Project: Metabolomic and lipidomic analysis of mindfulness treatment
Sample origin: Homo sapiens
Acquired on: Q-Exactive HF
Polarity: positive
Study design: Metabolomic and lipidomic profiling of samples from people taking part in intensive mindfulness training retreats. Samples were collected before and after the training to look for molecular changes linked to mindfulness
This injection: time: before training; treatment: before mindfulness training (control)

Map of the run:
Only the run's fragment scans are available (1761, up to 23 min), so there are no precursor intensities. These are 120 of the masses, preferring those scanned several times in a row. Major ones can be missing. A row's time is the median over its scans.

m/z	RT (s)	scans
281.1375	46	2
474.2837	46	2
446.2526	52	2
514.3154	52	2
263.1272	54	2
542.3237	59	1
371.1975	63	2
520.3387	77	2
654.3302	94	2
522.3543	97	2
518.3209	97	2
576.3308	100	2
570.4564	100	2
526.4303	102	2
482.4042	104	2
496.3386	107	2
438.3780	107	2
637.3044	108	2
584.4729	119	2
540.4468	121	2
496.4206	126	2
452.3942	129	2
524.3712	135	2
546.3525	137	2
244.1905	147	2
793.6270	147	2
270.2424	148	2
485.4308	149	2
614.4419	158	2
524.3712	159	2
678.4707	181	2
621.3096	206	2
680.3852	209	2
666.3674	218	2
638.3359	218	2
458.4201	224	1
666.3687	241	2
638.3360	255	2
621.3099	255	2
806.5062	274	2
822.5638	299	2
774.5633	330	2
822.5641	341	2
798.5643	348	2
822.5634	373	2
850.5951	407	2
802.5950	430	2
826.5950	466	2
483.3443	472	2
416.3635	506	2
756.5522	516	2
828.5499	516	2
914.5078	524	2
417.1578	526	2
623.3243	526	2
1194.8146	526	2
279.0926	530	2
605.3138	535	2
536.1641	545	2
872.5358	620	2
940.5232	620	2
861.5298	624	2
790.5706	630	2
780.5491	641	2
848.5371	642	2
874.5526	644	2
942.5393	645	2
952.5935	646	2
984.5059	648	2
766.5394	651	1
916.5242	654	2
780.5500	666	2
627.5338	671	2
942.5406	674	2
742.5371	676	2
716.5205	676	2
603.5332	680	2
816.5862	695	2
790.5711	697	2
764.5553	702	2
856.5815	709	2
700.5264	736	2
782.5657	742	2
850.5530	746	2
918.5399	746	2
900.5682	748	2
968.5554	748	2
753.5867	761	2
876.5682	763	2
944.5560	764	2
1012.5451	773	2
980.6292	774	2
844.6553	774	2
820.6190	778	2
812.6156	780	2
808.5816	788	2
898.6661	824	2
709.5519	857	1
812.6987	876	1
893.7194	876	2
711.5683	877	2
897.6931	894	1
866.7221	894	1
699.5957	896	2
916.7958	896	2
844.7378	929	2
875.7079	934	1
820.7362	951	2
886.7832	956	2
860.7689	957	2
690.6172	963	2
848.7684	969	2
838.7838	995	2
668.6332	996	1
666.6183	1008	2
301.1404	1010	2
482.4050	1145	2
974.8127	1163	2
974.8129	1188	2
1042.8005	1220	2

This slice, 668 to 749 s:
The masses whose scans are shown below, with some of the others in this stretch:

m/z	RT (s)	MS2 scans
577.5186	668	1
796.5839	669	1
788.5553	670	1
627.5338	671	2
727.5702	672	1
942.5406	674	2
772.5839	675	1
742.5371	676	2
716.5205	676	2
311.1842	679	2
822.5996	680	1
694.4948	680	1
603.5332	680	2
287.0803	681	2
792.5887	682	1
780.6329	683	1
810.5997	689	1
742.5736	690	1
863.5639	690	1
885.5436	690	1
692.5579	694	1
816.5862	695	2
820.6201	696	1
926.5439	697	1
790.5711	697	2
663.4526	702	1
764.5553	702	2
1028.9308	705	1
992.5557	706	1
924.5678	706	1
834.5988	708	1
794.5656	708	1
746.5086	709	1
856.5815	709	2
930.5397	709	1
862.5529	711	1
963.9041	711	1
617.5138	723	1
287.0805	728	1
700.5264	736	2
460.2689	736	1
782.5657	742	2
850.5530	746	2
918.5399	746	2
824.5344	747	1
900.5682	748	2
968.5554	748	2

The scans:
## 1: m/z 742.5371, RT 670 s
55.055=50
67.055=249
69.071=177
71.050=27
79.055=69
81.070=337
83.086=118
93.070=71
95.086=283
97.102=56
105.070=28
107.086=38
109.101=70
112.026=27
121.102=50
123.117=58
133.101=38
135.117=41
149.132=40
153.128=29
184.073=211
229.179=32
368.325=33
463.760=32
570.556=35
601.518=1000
Composition C41H77NO8P+; not identified further. (p = 1.00). Likely class: Glycerophospholipids.
Peaks:
- 55.055 = C4H7+
- 67.055 = C5H7+
- 69.071 = C5H9+
- 79.055 = C6H7+
- 81.070 = C6H9+
- 83.086 = C6H11+
- 93.070 = C7H9+
- 95.086 = C7H11+
- 97.102 = C7H13+
- 109.101 = C8H13+
- 121.102 = C9H13+
- 123.117 = C9H15+
- 135.117 = C10H15+
- 149.132 = C11H17+
- 184.073 = C5H15NO4P+
- 601.518 = C39H69O4+

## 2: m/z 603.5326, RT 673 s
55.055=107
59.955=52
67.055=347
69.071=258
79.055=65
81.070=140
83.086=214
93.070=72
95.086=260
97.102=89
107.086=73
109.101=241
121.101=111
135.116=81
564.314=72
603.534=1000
C39H71O4+; most likely C39H72O5 as [M+H-H2O]+. No structure assigned. (p = 0.93). Likely class: Glycerolipids.
Peaks:
- 55.055 = C4H7+
- 67.055 = C5H7+
- 69.071 = C5H9+
- 79.055 = C6H7+
- 81.070 = C6H9+
- 83.086 = C6H11+
- 93.070 = C7H9+
- 95.086 = C7H11+
- 97.102 = C7H13+
- 107.086 = C8H11+
- 109.101 = C8H13+
- 121.101 = C9H13+
- 603.534 = C39H71O4+ (precursor)

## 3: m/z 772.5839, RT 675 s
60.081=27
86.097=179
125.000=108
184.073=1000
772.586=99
Composition C43H83NO8P+; not identified further. (p = 0.99). Likely class: Glycerophospholipids.
Peaks:
- 86.097 = C5H12N+
- 125.000 = C2H6O4P+
- 184.073 = C5H15NO4P+
- 772.586 = C43H83NO8P+ (precursor)

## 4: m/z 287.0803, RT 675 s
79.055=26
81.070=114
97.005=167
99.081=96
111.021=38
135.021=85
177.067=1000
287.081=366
Tentatively CCC1(COP(C)(=O)OC)COP(C)(=O)OC1 or a related isomer (C9H20O6P2, [M+H]+). (p = 0.53). Likely class: Organooxygen compounds.
Possible structures for C9H20O6P2 [M+H]+ (probability):
- CCC1(COP(C)(=O)OC)COP(C)(=O)OC1: 0.46
- not listed: 0.54
Peaks:
- 81.070 = C6H9+
- 97.005 = CH6O3P+
- 99.081 = C6H11O+
- 135.021 = C4H8O3P+
- 177.067 = C7H14O3P+
- 287.081 = C9H21O6P2+ (precursor)

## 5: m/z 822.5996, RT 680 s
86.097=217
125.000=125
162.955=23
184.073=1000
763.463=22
Composition C47H85NO8P+; not identified further. (p = 0.99). Likely class: Glycerophospholipids.
Peaks:
- 86.097 = C5H12N+
- 125.000 = C2H6O4P+
- 184.073 = C5H15NO4P+

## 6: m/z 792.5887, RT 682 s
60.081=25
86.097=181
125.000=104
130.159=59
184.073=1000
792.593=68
Lipid: PC O-38:6 (C46H82NO7P, [M+H]+). Sum composition; the individual chains are not resolved.
Peaks:
- 86.097 = C5H12N+
- 125.000 = C2H6O4P+
- 130.159 = C8H20N+
- 184.073 = C5H15NO4P+
- 792.593 = C46H83NO7P+ (precursor)

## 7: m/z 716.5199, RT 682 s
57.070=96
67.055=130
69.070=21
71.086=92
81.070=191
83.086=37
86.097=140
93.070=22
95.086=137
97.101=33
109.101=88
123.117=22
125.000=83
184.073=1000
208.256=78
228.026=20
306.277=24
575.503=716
Composition C39H75NO8P+; not identified further. (p = 0.99). Likely class: Glycerophospholipids.
Peaks:
- 57.070 = C4H9+
- 67.055 = C5H7+
- 71.086 = C5H11+
- 81.070 = C6H9+
- 86.097 = C5H12N+
- 95.086 = C7H11+
- 109.101 = C8H13+
- 125.000 = C2H6O4P+
- 184.073 = C5H15NO4P+
- 575.503 = C37H67O4+

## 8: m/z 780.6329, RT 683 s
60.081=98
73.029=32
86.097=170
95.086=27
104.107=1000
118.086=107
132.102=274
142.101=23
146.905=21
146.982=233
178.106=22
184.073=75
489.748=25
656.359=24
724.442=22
C46H86NO8+; most likely C46H86NO8 as [M]+. No structure assigned. (p = 0.87). Likely class: Glycerolipids.
Peaks:
- 60.081 = C3H10N+
- 86.097 = C5H12N+
- 104.107 = C5H14NO+
- 118.086 = C5H12NO2+
- 132.102 = C6H14NO2+

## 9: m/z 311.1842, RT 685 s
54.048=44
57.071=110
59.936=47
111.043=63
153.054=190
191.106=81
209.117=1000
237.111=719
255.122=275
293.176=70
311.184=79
Tentative composition C17H27O5+. The call may need more than this one scan. (p = 0.71).
Peaks:
- 57.071 = C4H9+
- 111.043 = C6H7O2+
- 153.054 = C8H9O3+
- 209.117 = C12H17O3+
- 293.176 = C17H25O4+
- 311.184 = C17H27O5+ (precursor)

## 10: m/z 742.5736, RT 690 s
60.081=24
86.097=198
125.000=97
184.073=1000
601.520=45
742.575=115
Level 3: PC O-34:3 | C42H80NO7P | [M+H]+. Only the total of carbons and double bonds is known.
Peaks:
- 86.097 = C5H12N+
- 125.000 = C2H6O4P+
- 184.073 = C5H15NO4P+
- 601.520 = C39H69O4+
- 742.575 = C42H81NO7P+ (precursor)

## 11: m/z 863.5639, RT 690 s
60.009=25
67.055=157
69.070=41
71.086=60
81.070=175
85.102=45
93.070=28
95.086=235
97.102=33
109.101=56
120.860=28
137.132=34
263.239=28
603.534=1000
C45H84O13P+; most likely C45H83O13P as [M+H]+. No structure assigned. (p = 0.92). Likely class: Glycerophospholipids.
Peaks:
- 67.055 = C5H7+
- 69.070 = C5H9+
- 71.086 = C5H11+
- 81.070 = C6H9+
- 85.102 = C6H13+
- 95.086 = C7H11+
- 109.101 = C8H13+
- 603.534 = C39H71O4+

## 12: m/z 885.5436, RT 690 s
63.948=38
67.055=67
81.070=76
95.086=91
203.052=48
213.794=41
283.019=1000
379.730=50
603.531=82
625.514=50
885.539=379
Appears at about the same time as scan 11, and the two masses fit one molecule, C45H83O13P, as [M+H]+ there and [M+Na]+ here. The ion is then C45H83NaO13P+.
Peaks:
- 67.055 = C5H7+
- 81.070 = C6H9+
- 95.086 = C7H11+
- 283.019 = C6H13NaO9P+
- 885.539 = C45H83NaO13P+ (precursor)

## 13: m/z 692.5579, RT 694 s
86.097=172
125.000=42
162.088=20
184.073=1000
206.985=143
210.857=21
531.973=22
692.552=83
Level 3: PC O-30:0 | C38H78NO7P | [M+H]+.
Peaks:
- 86.097 = C5H12N+
- 125.000 = C2H6O4P+
- 184.073 = C5H15NO4P+

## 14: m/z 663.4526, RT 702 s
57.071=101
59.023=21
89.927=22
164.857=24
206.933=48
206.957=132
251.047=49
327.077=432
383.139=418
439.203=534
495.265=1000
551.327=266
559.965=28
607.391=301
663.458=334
Losses from the precursor: C4H8 to 607.391. Low-mass fragments fit 57.071 C4H9+.

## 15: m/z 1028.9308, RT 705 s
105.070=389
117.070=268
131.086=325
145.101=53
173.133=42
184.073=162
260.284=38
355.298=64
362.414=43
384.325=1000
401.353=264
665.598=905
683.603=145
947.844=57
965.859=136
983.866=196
Low-mass fragments fit 145.101 C11H13+, 131.086 C10H11+, 117.070 C9H9+, 105.070 C8H9+.

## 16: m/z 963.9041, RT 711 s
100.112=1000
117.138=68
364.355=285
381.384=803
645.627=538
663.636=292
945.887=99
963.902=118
Low-mass fragments fit 117.138 C6H17N2+, 100.112 C6H14N+.

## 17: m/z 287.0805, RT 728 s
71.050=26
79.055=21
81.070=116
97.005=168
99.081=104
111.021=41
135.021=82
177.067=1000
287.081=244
Tentatively CCC1(COP(C)(=O)OC)COP(C)(=O)OC1 or a related isomer (C9H20O6P2, [M+H]+). (p = 0.53). Likely class: Organooxygen compounds.
Possible structures for C9H20O6P2 [M+H]+ (probability):
- CCC1(COP(C)(=O)OC)COP(C)(=O)OC1: 0.46
- not listed: 0.54
Peaks:
- 81.070 = C6H9+
- 97.005 = CH6O3P+
- 99.081 = C6H11O+
- 111.021 = C2H8O3P+
- 135.021 = C4H8O3P+
- 177.067 = C7H14O3P+
- 287.081 = C9H21O6P2+ (precursor)

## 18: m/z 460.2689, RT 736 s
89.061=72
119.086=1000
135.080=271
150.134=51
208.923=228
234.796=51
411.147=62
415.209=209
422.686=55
Low-mass fragments fit 119.086 C9H11+, 89.061 C4H9O2+. Candidate ion formulas, none certain: C26H38NO6+ 0.41.

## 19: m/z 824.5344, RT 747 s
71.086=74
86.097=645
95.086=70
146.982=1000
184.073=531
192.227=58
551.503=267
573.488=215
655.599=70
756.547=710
Low-mass fragments fit 95.086 C7H11+, 86.097 C5H12N+, 71.086 C5H11+.

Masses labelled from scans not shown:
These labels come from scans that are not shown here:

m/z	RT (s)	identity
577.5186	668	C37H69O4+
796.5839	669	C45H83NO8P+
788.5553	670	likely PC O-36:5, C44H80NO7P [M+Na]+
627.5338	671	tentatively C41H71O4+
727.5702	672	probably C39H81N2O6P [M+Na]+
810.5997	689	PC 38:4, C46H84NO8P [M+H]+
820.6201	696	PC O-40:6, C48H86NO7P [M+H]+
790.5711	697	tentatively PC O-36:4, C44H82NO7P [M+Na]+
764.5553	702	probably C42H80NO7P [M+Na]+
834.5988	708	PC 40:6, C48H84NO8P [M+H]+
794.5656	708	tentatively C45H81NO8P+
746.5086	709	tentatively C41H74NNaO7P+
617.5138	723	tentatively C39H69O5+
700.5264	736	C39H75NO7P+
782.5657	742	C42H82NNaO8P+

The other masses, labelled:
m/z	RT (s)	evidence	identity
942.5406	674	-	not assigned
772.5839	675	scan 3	C43H83NO8P+
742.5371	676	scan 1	C41H77NO8P+
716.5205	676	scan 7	C39H75NO8P+
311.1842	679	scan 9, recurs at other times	tentatively C17H27O5+ (perhaps background, or a peak's tail)
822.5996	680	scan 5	C47H85NO8P+
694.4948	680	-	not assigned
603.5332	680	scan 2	probably C39H72O5 [M+H-H2O]+
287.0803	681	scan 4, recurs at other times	tentatively CCC1(COP(C)(=O)OC)COP(C)(=O)OC1 or an isomer, C9H20O6P2 [M+H]+, usually a lab contaminant (perhaps background, or a peak's tail)
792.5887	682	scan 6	PC O-38:6, C46H82NO7P [M+H]+
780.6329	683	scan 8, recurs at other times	probably C46H86NO8 [M]+ (perhaps background, or a peak's tail)
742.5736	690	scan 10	PC O-34:3, C42H80NO7P [M+H]+
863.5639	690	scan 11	probably C45H83O13P [M+H]+
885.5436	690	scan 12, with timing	probably [M+Na]+ of the molecule that gives 863.5639 (C45H83O13P)
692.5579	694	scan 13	PC O-30:0, C38H78NO7P [M+H]+
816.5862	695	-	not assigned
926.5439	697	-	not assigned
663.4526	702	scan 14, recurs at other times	not assigned (perhaps background, or a peak's tail)
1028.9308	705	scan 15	not assigned
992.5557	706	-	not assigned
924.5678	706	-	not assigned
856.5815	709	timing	probably [M+Na]+ of the molecule that gives 834.5988 (PC 40:6)
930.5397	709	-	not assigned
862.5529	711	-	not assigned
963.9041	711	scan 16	not assigned
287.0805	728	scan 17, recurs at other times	tentatively CCC1(COP(C)(=O)OC)COP(C)(=O)OC1 or an isomer, C9H20O6P2 [M+H]+, usually a lab contaminant (perhaps background, or a peak's tail)
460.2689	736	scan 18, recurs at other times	not assigned (perhaps background, or a peak's tail)
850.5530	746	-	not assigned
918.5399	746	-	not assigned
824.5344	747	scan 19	not assigned
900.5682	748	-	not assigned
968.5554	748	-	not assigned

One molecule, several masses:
- At 690 s, 2 masses probably come from one molecule, C45H83O13P: 863.5639 [M+H]+ and 885.5436 [M+Na]+.
- At 708 s, 2 masses probably come from one molecule, PC 40:6 (C48H84NO8P): 834.5988 [M+H]+ and 856.5815 [M+Na]+.